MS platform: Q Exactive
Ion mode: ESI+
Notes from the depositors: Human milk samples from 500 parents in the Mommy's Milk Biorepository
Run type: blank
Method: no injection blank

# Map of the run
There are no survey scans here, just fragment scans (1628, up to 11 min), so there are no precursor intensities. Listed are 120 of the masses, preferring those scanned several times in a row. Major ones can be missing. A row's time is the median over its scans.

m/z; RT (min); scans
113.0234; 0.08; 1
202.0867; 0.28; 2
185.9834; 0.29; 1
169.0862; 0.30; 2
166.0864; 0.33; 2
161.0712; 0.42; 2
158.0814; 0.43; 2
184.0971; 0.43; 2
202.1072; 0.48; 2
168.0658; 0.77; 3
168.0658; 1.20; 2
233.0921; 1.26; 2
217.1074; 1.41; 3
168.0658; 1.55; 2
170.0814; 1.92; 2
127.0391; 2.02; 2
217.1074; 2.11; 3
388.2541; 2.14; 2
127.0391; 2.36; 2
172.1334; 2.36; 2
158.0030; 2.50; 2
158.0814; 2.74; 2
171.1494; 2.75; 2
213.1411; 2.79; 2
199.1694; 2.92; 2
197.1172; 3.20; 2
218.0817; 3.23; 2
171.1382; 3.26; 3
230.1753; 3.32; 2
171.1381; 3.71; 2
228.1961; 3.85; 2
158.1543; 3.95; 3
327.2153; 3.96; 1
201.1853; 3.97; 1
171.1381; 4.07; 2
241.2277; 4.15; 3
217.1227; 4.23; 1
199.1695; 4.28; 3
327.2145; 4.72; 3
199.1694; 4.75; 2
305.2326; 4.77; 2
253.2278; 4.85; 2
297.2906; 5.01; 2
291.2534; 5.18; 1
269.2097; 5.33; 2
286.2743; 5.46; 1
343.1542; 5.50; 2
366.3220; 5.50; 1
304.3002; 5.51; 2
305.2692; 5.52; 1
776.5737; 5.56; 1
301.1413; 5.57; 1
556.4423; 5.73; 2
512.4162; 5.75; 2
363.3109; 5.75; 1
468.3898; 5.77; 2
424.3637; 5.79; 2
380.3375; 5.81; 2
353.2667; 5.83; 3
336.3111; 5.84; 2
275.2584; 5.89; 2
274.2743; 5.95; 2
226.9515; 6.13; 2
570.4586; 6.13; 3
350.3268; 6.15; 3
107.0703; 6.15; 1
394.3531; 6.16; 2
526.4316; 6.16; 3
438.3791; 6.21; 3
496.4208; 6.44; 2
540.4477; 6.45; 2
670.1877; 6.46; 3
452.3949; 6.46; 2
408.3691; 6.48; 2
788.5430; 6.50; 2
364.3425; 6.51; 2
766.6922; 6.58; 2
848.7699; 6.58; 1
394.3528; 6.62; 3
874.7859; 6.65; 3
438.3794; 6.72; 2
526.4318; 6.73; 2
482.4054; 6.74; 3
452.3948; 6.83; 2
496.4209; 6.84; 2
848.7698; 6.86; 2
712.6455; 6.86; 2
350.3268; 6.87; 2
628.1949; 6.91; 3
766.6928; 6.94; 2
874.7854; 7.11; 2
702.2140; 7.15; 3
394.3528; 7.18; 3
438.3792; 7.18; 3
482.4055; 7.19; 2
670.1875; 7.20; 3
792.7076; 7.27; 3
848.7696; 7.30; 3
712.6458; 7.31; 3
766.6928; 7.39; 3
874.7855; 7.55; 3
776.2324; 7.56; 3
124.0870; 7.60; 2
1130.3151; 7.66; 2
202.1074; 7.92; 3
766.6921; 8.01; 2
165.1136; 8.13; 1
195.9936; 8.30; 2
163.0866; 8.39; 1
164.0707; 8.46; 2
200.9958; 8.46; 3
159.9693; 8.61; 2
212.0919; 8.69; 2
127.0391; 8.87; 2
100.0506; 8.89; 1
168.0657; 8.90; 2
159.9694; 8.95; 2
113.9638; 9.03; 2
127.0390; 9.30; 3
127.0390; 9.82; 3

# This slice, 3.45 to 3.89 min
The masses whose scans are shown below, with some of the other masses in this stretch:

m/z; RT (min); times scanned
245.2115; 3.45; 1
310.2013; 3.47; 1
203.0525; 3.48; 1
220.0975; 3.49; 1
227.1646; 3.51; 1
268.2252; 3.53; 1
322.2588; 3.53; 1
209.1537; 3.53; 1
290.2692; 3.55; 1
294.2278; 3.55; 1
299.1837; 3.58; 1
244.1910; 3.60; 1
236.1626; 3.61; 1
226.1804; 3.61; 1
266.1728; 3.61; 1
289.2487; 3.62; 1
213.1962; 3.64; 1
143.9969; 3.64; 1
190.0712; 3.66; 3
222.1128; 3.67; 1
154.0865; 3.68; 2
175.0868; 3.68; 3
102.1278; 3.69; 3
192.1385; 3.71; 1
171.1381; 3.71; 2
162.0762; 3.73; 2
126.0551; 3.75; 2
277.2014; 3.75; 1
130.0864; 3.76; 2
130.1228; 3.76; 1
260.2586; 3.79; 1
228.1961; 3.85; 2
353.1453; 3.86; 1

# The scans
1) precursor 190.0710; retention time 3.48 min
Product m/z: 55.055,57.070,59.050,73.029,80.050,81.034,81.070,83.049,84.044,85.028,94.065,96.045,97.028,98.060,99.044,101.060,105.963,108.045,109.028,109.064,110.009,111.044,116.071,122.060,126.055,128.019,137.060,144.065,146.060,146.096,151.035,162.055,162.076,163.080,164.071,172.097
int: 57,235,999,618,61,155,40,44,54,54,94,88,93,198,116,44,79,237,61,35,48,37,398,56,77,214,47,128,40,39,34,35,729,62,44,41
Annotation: Likely formula C7H11NO5 ([M+H]+, ion C7H12NO5+).
Annotated peaks:
  m/z 162.076 C6H12NO4+ (CO lost)
  m/z 144.065 C6H10NO3+ (CH2O2 lost)
  m/z 126.055 C6H8NO2+ (CH2O2 + H2O lost)
  m/z 116.071 C5H10NO2+ (C2H2O3 lost)
  m/z 110.009 CH4NO5+ (C6H8 lost)
  m/z 109.028 C6H5O2+
  m/z 108.045 C6H6NO+
  m/z 101.060 C5H9O2+ (C2H3NO3 lost)
  m/z 99.044 C5H7O2+ (C2H5NO3 lost)
  m/z 98.060 C5H8NO+ (C2H4O4 lost)
  m/z 97.028 C5H5O2+ (C2H7NO3 lost)
  m/z 96.045 C5H6NO+ (C2H6O4 lost)
  m/z 94.065 C6H8N+ (CH4O5 lost)
  m/z 85.028 C4H5O2+ (C3H7NO3 lost)
  m/z 84.044 C4H6NO+ (C3H6O4 lost)
  m/z 83.049 C5H7O+ (C2H5NO4 lost)
  m/z 81.070 C6H9+ (CH3NO5 lost)
  m/z 81.034 C5H5O+ (C2H7NO4 lost)
  m/z 80.050 C5H6N+ (C2H6O5 lost)
  m/z 73.029 C3H5O2+ (C4H7NO3 lost)
  m/z 59.050 C3H7O+ (C4H5NO4 lost)
  m/z 57.070 C4H9+ (C3H3NO5 lost)
  m/z 55.055 C4H7+ (C3H5NO5 lost)

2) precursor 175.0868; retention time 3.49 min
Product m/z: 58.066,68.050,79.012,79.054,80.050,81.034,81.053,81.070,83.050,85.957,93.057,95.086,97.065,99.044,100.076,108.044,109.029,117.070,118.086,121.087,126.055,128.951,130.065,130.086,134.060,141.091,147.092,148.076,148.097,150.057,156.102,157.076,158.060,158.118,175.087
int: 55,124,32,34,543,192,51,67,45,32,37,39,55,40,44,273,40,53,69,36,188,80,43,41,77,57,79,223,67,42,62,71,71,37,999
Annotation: Composition C10H11N2O+; not identified further.
Annotated peaks:
  m/z 175.087 precursor
  m/z 158.060 C10H8NO+ (NH3 lost)
  m/z 157.076 C10H9N2+ (H2O lost)
  m/z 148.076 C9H10NO+ (HCN lost)
  m/z 147.092 C9H11N2+ (CO lost)
  m/z 134.060 C8H8NO+ (C2H3N lost)
  m/z 130.065 C9H8N+ (CH3NO lost)
  m/z 117.070 C9H9+ (CH2N2O lost)
  m/z 108.044 C6H6NO+ (C4H5N lost)
  m/z 97.065 C6H9O+ (C4H2N2 lost)
  m/z 83.050 C5H7O+ (C5H4N2 lost)
  m/z 81.070 C6H9+ (C4H2N2O lost)
  m/z 81.034 C5H5O+ (C5H6N2 lost)
  m/z 80.050 C5H6N+ (C5H5NO lost)
  m/z 79.054 C6H7+ (C4H4N2O lost)
  m/z 68.050 C4H6N+ (C6H5NO lost)

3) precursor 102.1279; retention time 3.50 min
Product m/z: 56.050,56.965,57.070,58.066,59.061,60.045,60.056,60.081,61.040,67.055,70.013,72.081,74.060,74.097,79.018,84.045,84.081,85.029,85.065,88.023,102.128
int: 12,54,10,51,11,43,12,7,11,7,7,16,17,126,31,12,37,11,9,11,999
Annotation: Likely formula C6H15N ([M+H]+, ion C6H16N+). Likely class: Organonitrogen compounds.
Annotated peaks:
  m/z 102.128 precursor
  m/z 74.097 C4H12N+ (C2H4 lost)
  m/z 72.081 C4H10N+ (C2H6 lost)
  m/z 60.081 C3H10N+ (C3H6 lost)
  m/z 58.066 C3H8N+ (C3H8 lost)
  m/z 57.070 C4H9+ (C2H7N lost)
Chance of each structure for C6H15N [M+H]+:
  Triethylamine, CCN(CC)CC (42%)
  none of these (58%)

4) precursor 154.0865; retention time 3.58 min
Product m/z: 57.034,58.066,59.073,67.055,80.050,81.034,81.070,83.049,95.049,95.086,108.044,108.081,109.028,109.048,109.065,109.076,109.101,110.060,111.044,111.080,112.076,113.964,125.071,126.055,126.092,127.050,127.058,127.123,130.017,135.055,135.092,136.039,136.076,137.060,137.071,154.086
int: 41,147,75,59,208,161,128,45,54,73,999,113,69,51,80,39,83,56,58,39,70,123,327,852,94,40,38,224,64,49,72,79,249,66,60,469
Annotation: Composition C8H12NO2+; not identified further.
Annotated peaks:
  m/z 154.086 precursor
  m/z 137.060 C8H9O2+ (NH3 lost)
  m/z 136.076 C8H10NO+ (H2O lost)
  m/z 126.092 C7H12NO+ (CO lost)
  m/z 126.055 C6H8NO2+ (C2H4 lost)
  m/z 112.076 C6H10NO+ (C2H2O lost)
  m/z 111.044 C6H7O2+ (C2H5N lost)
  m/z 110.060 C6H8NO+ (C2H4O lost)
  m/z 109.065 C7H9O+ (CH3NO lost)
  m/z 109.028 C6H5O2+ (C2H7N lost)
  m/z 108.081 C7H10N+ (CH2O2 lost)
  m/z 108.044 C6H6NO+ (C2H6O lost)
  m/z 95.086 C7H11+ (CHNO2 lost)
  m/z 95.049 C6H7O+ (C2H5NO lost)
  m/z 83.049 C5H7O+ (C3H5NO lost)
  m/z 81.070 C6H9+ (C2H3NO2 lost)
  m/z 81.034 C5H5O+ (C3H7NO lost)
  m/z 80.050 C5H6N+ (C3H6O2 lost)
  m/z 67.055 C5H7+ (C3H5NO2 lost)
  m/z 58.066 C3H8N+ (C5H4O2 lost)
  m/z 57.034 C3H5O+ (C5H7NO lost)

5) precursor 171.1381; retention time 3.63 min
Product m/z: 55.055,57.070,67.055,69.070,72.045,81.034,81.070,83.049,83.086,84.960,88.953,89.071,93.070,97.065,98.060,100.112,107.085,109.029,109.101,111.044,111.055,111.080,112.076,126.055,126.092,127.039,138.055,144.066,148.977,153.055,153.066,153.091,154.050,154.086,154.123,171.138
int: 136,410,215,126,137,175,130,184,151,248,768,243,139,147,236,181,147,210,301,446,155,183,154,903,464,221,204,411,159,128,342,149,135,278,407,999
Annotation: Likely formula C10H18O2 ([M+H]+, ion C10H19O2+). Some main peaks are unassigned, so the spectrum may be mixed.

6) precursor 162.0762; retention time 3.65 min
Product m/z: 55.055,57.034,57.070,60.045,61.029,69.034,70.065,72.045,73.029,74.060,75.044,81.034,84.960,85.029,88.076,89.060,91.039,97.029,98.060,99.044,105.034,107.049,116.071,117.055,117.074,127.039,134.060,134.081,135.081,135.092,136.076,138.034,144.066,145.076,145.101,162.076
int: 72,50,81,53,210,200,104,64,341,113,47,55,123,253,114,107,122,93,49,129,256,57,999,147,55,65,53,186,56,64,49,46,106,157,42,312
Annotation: Composition C6H12NO4+; not identified further.
Annotated peaks:
  m/z 162.076 precursor
  m/z 144.066 C6H10NO3+ (H2O lost)
  m/z 134.081 C5H12NO3+ (CO lost)
  m/z 127.039 C6H7O3+ (H2O + NH3 lost)
  m/z 117.055 C5H9O3+ (CH3NO lost)
  m/z 116.071 C5H10NO2+ (CH2O2 lost)
  m/z 99.044 C5H7O2+ (CH5NO2 lost)
  m/z 98.060 C5H8NO+ (CH2O2 + H2O lost)
  m/z 97.029 C5H5O2+
  m/z 91.039 C3H7O3+ (C3H5NO lost)
  m/z 89.060 C4H9O2+ (C2H3NO2 lost)
  m/z 88.076 C4H10NO+ (C2H2O3 lost)
  m/z 85.029 C4H5O2+ (C2H7NO2 lost)
  m/z 81.034 C5H5O+
  m/z 75.044 C3H7O2+ (C3H5NO2 lost)
  m/z 74.060 C3H8NO+ (C3H4O3 lost)
  m/z 73.029 C3H5O2+ (C3H7NO2 lost)
  m/z 72.045 C3H6NO+ (C3H6O3 lost)
  m/z 70.065 C4H8N+ (C2H4O4 lost)
  m/z 69.034 C4H5O+ (C2H7NO3 lost)
  m/z 61.029 C2H5O2+ (C4H7NO2 lost)
  m/z 60.045 C2H6NO+ (C4H6O3 lost)
  m/z 57.070 C4H9+ (C2H3NO4 lost)
  m/z 57.034 C3H5O+ (C3H7NO3 lost)
  m/z 55.055 C4H7+ (C2H5NO4 lost)

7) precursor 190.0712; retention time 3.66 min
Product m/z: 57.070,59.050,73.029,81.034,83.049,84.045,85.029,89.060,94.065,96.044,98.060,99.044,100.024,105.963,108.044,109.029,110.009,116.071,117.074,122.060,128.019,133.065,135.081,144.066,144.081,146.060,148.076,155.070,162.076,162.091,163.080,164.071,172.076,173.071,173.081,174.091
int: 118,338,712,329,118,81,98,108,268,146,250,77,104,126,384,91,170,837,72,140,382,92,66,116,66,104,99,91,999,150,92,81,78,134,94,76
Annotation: Likely formula C7H11NO5 ([M+H]+, ion C7H12NO5+).
Annotated peaks:
  m/z 162.076 C6H12NO4+ (CO lost)
  m/z 144.066 C6H10NO3+ (CH2O2 lost)
  m/z 116.071 C5H10NO2+ (C2H2O3 lost)
  m/z 110.009 CH4NO5+ (C6H8 lost)
  m/z 109.029 C6H5O2+
  m/z 108.044 C6H6NO+
  m/z 99.044 C5H7O2+ (C2H5NO3 lost)
  m/z 98.060 C5H8NO+ (C2H4O4 lost)
  m/z 96.044 C5H6NO+ (C2H6O4 lost)
  m/z 94.065 C6H8N+ (CH4O5 lost)
  m/z 89.060 C4H9O2+ (C3H3NO3 lost)
  m/z 85.029 C4H5O2+ (C3H7NO3 lost)
  m/z 84.045 C4H6NO+ (C3H6O4 lost)
  m/z 83.049 C5H7O+ (C2H5NO4 lost)
  m/z 81.034 C5H5O+ (C2H7NO4 lost)
  m/z 73.029 C3H5O2+ (C4H7NO3 lost)
  m/z 59.050 C3H7O+ (C4H5NO4 lost)
  m/z 57.070 C4H9+ (C3H3NO5 lost)

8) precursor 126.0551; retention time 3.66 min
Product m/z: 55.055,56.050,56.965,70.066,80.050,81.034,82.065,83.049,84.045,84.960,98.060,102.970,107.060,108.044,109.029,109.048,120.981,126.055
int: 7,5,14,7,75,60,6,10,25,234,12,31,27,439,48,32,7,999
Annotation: Likely formula C6H7NO2 ([M+H]+, ion C6H8NO2+). Likely class: Phenols.
Annotated peaks:
  m/z 126.055 precursor
  m/z 109.029 C6H5O2+ (NH3 lost)
  m/z 108.044 C6H6NO+ (H2O lost)
  m/z 84.045 C4H6NO+ (C2H2O lost)
  m/z 81.034 C5H5O+ (CH3NO lost)
  m/z 80.050 C5H6N+ (CH2O2 lost)
Chance of each structure for C6H7NO2 [M+H]+:
  4-aminobenzene-1,3-diol, Nc1ccc(O)cc1O (11%)
  4-Aminocatechol, Nc1ccc(O)c(O)c1 (11%)
  3-aminobenzene-1,2-diol, Nc1cccc(O)c1O (7%)
  2-aminobenzene-1,3-diol, Nc1c(O)cccc1O (5%)
  aminohydroquinone, Nc1cc(O)ccc1O (4%)
  none of these (62%)

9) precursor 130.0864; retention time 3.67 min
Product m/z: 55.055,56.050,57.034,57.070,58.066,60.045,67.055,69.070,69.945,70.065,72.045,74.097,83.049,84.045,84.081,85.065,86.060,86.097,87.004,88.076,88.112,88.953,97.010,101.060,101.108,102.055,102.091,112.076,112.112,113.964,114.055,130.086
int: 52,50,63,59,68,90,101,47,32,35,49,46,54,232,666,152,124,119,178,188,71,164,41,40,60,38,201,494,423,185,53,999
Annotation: Composition C6H12NO2+; not identified further.
Annotated peaks:
  m/z 130.086 precursor
  m/z 114.055 C5H8NO2+ (CH4 lost)
  m/z 112.076 C6H10NO+ (H2O lost)
  m/z 102.091 C5H12NO+ (CO lost)
  m/z 102.055 C4H8NO2+ (C2H4 lost)
  m/z 101.060 C5H9O2+ (CH3N lost)
  m/z 88.076 C4H10NO+ (C2H2O lost)
  m/z 86.097 C5H12N+ (CO2 lost)
  m/z 86.060 C4H8NO+ (C2H4O lost)
  m/z 85.065 C5H9O+ (CH3NO lost)
  m/z 84.081 C5H10N+ (CH2O2 lost)
  m/z 84.045 C4H6NO+ (C2H6O lost)
  m/z 83.049 C5H7O+ (CH5NO lost)
  m/z 74.097 C4H12N+ (C2O2 lost)
  m/z 72.045 C3H6NO+ (C3H6O lost)
  m/z 70.065 C4H8N+ (C2H4O2 lost)
  m/z 69.070 C5H9+ (CH3NO2 lost)
  m/z 67.055 C5H7+ (CH5NO2 lost)
  m/z 60.045 C2H6NO+ (C4H6O lost)
  m/z 58.066 C3H8N+ (C3H4O2 lost)
  m/z 57.070 C4H9+ (C2H3NO2 lost)
  m/z 57.034 C3H5O+ (C3H7NO lost)
  m/z 56.050 C3H6N+ (C3H6O2 lost)
  m/z 55.055 C4H7+ (C2H5NO2 lost)
Chance of each structure for C6H11NO2 [M+H]+:
  Nipecotic acid, O=C(O)C1CCCNC1 (6%)
  Isonipecotic acid, O=C(O)C1CCNCC1 (4%)
  none of these (90%)

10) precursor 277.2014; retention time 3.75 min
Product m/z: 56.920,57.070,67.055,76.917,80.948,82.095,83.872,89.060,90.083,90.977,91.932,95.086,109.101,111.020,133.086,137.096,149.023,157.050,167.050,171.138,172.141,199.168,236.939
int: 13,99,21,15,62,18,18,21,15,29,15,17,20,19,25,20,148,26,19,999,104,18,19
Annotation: Tentatively 2-[2-(2-hydroxyethoxy)ethoxy]ethyl octanoate, CCCCCCCC(=O)OCCOCCOCCO (C14H28O5, [M+H]+). Likely class: Fatty Acyls.
Annotated peaks:
  m/z 171.138 C10H19O2+ (C4H10O3 lost)
  m/z 57.070 C4H9+
Chance of each structure for C14H28O5 [M+H]+:
  2-[2-(2-hydroxyethoxy)ethoxy]ethyl octanoate, CCCCCCCC(=O)OCCOCCOCCO (62%)
  none of these (38%)

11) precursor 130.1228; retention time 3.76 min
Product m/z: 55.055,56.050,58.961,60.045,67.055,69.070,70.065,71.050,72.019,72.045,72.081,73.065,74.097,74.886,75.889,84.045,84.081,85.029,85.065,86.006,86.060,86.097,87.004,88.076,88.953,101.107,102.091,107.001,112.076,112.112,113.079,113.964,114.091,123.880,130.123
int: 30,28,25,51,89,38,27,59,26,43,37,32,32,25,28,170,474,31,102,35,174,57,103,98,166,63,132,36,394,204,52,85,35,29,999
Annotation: Likely formula C7H15NO ([M+H]+, ion C7H16NO+).
Annotated peaks:
  m/z 130.123 precursor
  m/z 114.091 C6H12NO+ (CH4 lost)
  m/z 112.112 C7H14N+ (H2O lost)
  m/z 102.091 C5H12NO+ (C2H4 lost)
  m/z 88.076 C4H10NO+ (C3H6 lost)
  m/z 86.097 C5H12N+ (C2H4O lost)
  m/z 86.060 C4H8NO+ (C3H8 lost)
  m/z 85.065 C5H9O+ (C2H7N lost)
  m/z 84.081 C5H10N+ (C2H6O lost)
  m/z 74.097 C4H12N+ (C3H4O lost)
  m/z 73.065 C4H9O+ (C3H7N lost)
  m/z 72.081 C4H10N+ (C3H6O lost)
  m/z 72.045 C3H6NO+ (C4H10 lost)
  m/z 71.050 C4H7O+ (C3H9N lost)
  m/z 70.065 C4H8N+ (C3H8O lost)
  m/z 69.070 C5H9+ (C2H7NO lost)
  m/z 67.055 C5H7+
  m/z 60.045 C2H6NO+ (C5H10 lost)
  m/z 56.050 C3H6N+ (C4H10O lost)
  m/z 55.055 C4H7+ (C3H9NO lost)
Chance of each structure for C7H15NO [M+H]+:
  OCCN1CCCCC1 (23%)
  2-piperidin-4-ylethanol, OCCC1CCNCC1 (8%)
  2-(Piperidin-2-yl)ethanol, OCCC1CCCCN1 (5%)
  none of these (64%)

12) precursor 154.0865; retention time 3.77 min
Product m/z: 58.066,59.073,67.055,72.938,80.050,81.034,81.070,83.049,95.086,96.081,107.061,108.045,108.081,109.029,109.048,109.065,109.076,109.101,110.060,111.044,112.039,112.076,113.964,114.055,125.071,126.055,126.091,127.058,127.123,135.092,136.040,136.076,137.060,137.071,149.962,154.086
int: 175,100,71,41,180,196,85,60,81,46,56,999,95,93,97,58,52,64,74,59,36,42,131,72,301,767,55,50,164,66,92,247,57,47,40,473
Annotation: Composition C8H12NO2+; not identified further.
Annotated peaks:
  m/z 154.086 precursor
  m/z 137.060 C8H9O2+ (NH3 lost)
  m/z 136.076 C8H10NO+ (H2O lost)
  m/z 126.091 C7H12NO+ (CO lost)
  m/z 126.055 C6H8NO2+ (C2H4 lost)
  m/z 114.055 C5H8NO2+ (C3H4 lost)
  m/z 112.076 C6H10NO+ (C2H2O lost)
  m/z 111.044 C6H7O2+ (C2H5N lost)
  m/z 110.060 C6H8NO+ (C2H4O lost)
  m/z 109.065 C7H9O+ (CH3NO lost)
  m/z 109.029 C6H5O2+ (C2H7N lost)
  m/z 108.081 C7H10N+ (CH2O2 lost)
  m/z 108.045 C6H6NO+ (C2H6O lost)
  m/z 96.081 C6H10N+ (C2H2O2 lost)
  m/z 95.086 C7H11+ (CHNO2 lost)
  m/z 83.049 C5H7O+ (C3H5NO lost)
  m/z 81.070 C6H9+ (C2H3NO2 lost)
  m/z 81.034 C5H5O+ (C3H7NO lost)
  m/z 80.050 C5H6N+ (C3H6O2 lost)
  m/z 67.055 C5H7+ (C3H5NO2 lost)
  m/z 58.066 C3H8N+ (C5H4O2 lost)

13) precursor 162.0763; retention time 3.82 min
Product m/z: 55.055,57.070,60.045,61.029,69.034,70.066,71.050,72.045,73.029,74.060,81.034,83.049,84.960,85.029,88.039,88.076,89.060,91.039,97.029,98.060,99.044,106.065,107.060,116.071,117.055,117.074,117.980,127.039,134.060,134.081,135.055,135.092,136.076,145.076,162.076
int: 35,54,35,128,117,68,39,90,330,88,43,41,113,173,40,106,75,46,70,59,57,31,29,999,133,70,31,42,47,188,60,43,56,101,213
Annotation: Composition C6H12NO4+; not identified further.
Annotated peaks:
  m/z 162.076 precursor
  m/z 134.081 C5H12NO3+ (CO lost)
  m/z 127.039 C6H7O3+ (H2O + NH3 lost)
  m/z 117.055 C5H9O3+ (CH3NO lost)
  m/z 116.071 C5H10NO2+ (CH2O2 lost)
  m/z 99.044 C5H7O2+ (CH5NO2 lost)
  m/z 98.060 C5H8NO+ (CH2O2 + H2O lost)
  m/z 97.029 C5H5O2+
  m/z 91.039 C3H7O3+ (C3H5NO lost)
  m/z 89.060 C4H9O2+ (C2H3NO2 lost)
  m/z 88.076 C4H10NO+ (C2H2O3 lost)
  m/z 85.029 C4H5O2+ (C2H7NO2 lost)
  m/z 83.049 C5H7O+ (CH5NO3 lost)
  m/z 81.034 C5H5O+
  m/z 74.060 C3H8NO+ (C3H4O3 lost)
  m/z 73.029 C3H5O2+ (C3H7NO2 lost)
  m/z 72.045 C3H6NO+ (C3H6O3 lost)
  m/z 70.066 C4H8N+ (C2H4O4 lost)
  m/z 69.034 C4H5O+ (C2H7NO3 lost)
  m/z 61.029 C2H5O2+ (C4H7NO2 lost)
  m/z 57.070 C4H9+ (C2H3NO4 lost)

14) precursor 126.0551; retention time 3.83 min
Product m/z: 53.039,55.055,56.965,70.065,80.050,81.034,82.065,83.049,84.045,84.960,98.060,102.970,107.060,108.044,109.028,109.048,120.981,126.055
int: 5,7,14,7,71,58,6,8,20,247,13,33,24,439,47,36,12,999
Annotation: Likely formula C6H7NO2 ([M+H]+, ion C6H8NO2+). Likely class: Phenols.
Annotated peaks:
  m/z 126.055 precursor
  m/z 109.028 C6H5O2+ (NH3 lost)
  m/z 108.044 C6H6NO+ (H2O lost)
  m/z 84.045 C4H6NO+ (C2H2O lost)
  m/z 81.034 C5H5O+ (CH3NO lost)
  m/z 80.050 C5H6N+ (CH2O2 lost)
Chance of each structure for C6H7NO2 [M+H]+:
  4-aminobenzene-1,3-diol, Nc1ccc(O)cc1O (6%)
  4-Aminocatechol, Nc1ccc(O)c(O)c1 (6%)
  3-aminobenzene-1,2-diol, Nc1cccc(O)c1O (6%)
  2-aminobenzene-1,3-diol, Nc1c(O)cccc1O (5%)
  aminohydroquinone, Nc1cc(O)ccc1O (4%)
  none of these (73%)

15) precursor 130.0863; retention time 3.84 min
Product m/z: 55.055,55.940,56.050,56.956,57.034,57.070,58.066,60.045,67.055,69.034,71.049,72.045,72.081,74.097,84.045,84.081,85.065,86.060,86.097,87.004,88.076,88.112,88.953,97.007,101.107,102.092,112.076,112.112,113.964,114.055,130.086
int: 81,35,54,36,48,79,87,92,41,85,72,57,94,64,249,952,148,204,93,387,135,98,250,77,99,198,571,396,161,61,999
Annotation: Composition C6H12NO2+; not identified further.
Annotated peaks:
  m/z 130.086 precursor
  m/z 114.055 C5H8NO2+ (CH4 lost)
  m/z 112.076 C6H10NO+ (H2O lost)
  m/z 102.092 C5H12NO+ (CO lost)
  m/z 88.076 C4H10NO+ (C2H2O lost)
  m/z 86.097 C5H12N+ (CO2 lost)
  m/z 86.060 C4H8NO+ (C2H4O lost)
  m/z 85.065 C5H9O+ (CH3NO lost)
  m/z 84.081 C5H10N+ (CH2O2 lost)
  m/z 84.045 C4H6NO+ (C2H6O lost)
  m/z 74.097 C4H12N+ (C2O2 lost)
  m/z 72.081 C4H10N+ (C2H2O2 lost)
  m/z 72.045 C3H6NO+ (C3H6O lost)
  m/z 71.049 C4H7O+ (C2H5NO lost)
  m/z 69.034 C4H5O+ (C2H7NO lost)
  m/z 67.055 C5H7+ (CH5NO2 lost)
  m/z 60.045 C2H6NO+ (C4H6O lost)
  m/z 58.066 C3H8N+ (C3H4O2 lost)
  m/z 57.070 C4H9+ (C2H3NO2 lost)
  m/z 57.034 C3H5O+ (C3H7NO lost)
  m/z 56.050 C3H6N+ (C3H6O2 lost)
  m/z 55.055 C4H7+ (C2H5NO2 lost)
Chance of each structure for C6H11NO2 [M+H]+:
  Nipecotic acid, O=C(O)C1CCCNC1 (8%)
  Isonipecotic acid, O=C(O)C1CCNCC1 (5%)
  N-[(2S)-1-hydroxy-3-methylbut-3-en-2-yl]formamide, C=C(C)C(CO)NC=O (4%)
  none of these (83%)

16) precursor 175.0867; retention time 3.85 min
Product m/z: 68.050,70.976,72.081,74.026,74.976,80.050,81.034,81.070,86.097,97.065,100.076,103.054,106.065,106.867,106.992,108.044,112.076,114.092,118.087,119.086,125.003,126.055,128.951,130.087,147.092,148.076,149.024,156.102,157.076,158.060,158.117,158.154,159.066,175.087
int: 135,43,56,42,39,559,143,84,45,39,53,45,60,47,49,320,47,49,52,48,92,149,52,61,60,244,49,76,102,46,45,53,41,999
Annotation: Likely formula C10H10N2O ([M+H]+, ion C10H11N2O+).
Annotated peaks:
  m/z 175.087 precursor
  m/z 158.060 C10H8NO+ (NH3 lost)
  m/z 157.076 C10H9N2+ (H2O lost)
  m/z 148.076 C9H10NO+ (HCN lost)
  m/z 147.092 C9H11N2+ (CO lost)
  m/z 119.086 C9H11+ (CN2O lost)
  m/z 108.044 C6H6NO+ (C4H5N lost)
  m/z 106.065 C7H8N+ (C3H3NO lost)
  m/z 103.054 C8H7+ (C2H4N2O lost)
  m/z 97.065 C6H9O+ (C4H2N2 lost)
  m/z 81.070 C6H9+ (C4H2N2O lost)
  m/z 81.034 C5H5O+ (C5H6N2 lost)
  m/z 80.050 C5H6N+ (C5H5NO lost)
  m/z 68.050 C4H6N+ (C6H5NO lost)

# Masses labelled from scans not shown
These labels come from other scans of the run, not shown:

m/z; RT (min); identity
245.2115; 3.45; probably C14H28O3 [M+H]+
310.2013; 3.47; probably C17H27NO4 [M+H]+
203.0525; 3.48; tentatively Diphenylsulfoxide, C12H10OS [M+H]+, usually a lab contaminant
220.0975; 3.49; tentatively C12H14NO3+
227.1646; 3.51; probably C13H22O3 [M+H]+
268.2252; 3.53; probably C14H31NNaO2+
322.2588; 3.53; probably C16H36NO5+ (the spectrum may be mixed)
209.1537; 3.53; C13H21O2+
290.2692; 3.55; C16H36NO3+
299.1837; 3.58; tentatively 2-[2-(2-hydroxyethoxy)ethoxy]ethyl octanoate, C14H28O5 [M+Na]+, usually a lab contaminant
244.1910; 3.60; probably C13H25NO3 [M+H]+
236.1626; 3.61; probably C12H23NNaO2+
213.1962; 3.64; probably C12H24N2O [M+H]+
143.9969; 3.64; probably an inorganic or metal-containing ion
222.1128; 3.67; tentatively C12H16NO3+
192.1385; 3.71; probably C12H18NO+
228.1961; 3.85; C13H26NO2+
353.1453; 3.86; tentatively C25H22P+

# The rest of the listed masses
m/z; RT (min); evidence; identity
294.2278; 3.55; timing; probably [M+NH4]+ of the molecule that gives 299.1837 (tentatively 2-[2-(2-hydroxyethoxy)ethoxy]ethyl octanoate), usually a lab contaminant
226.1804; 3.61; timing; probably [M+H-H2O]+ of the molecule that gives 244.1910 (C13H25NO3)
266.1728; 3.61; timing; probably [M+Na]+ of the molecule that gives 244.1910 (C13H25NO3)
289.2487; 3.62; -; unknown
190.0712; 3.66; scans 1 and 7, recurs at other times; probably C7H11NO5 [M+H]+ (perhaps background, or a peak's tail)
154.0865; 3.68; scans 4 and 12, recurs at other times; C8H12NO2+ (perhaps background, or a peak's tail)
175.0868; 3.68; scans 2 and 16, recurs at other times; probably C10H10N2O [M+H]+ (perhaps background, or a peak's tail)
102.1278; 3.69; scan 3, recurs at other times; probably C6H15N [M+H]+ (perhaps background, or a peak's tail)
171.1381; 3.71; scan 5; probably C10H18O2 [M+H]+ (the spectrum may be mixed)
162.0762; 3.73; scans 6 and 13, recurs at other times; C6H12NO4+ (perhaps background, or a peak's tail)
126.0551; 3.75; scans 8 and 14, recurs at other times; probably C6H7NO2 [M+H]+ (perhaps background, or a peak's tail)
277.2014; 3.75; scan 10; tentatively 2-[2-(2-hydroxyethoxy)ethoxy]ethyl octanoate, C14H28O5 [M+H]+, usually a lab contaminant
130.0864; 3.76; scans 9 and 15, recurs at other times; C6H12NO2+ (perhaps background, or a peak's tail)
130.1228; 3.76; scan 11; probably C7H15NO [M+H]+
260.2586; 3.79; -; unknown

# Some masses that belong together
- At 3.58 min, 2 masses probably come from one molecule, tentatively 2-[2-(2-hydroxyethoxy)ethoxy]ethyl octanoate (C14H28O5), usually a lab contaminant: 299.1837 [M+Na]+ and 294.2278 [M+NH4]+.
- At 3.60 min, 3 masses probably come from one molecule, C13H25NO3: 244.1910 [M+H]+, 266.1728 [M+Na]+ and 226.1804 [M+H-H2O]+.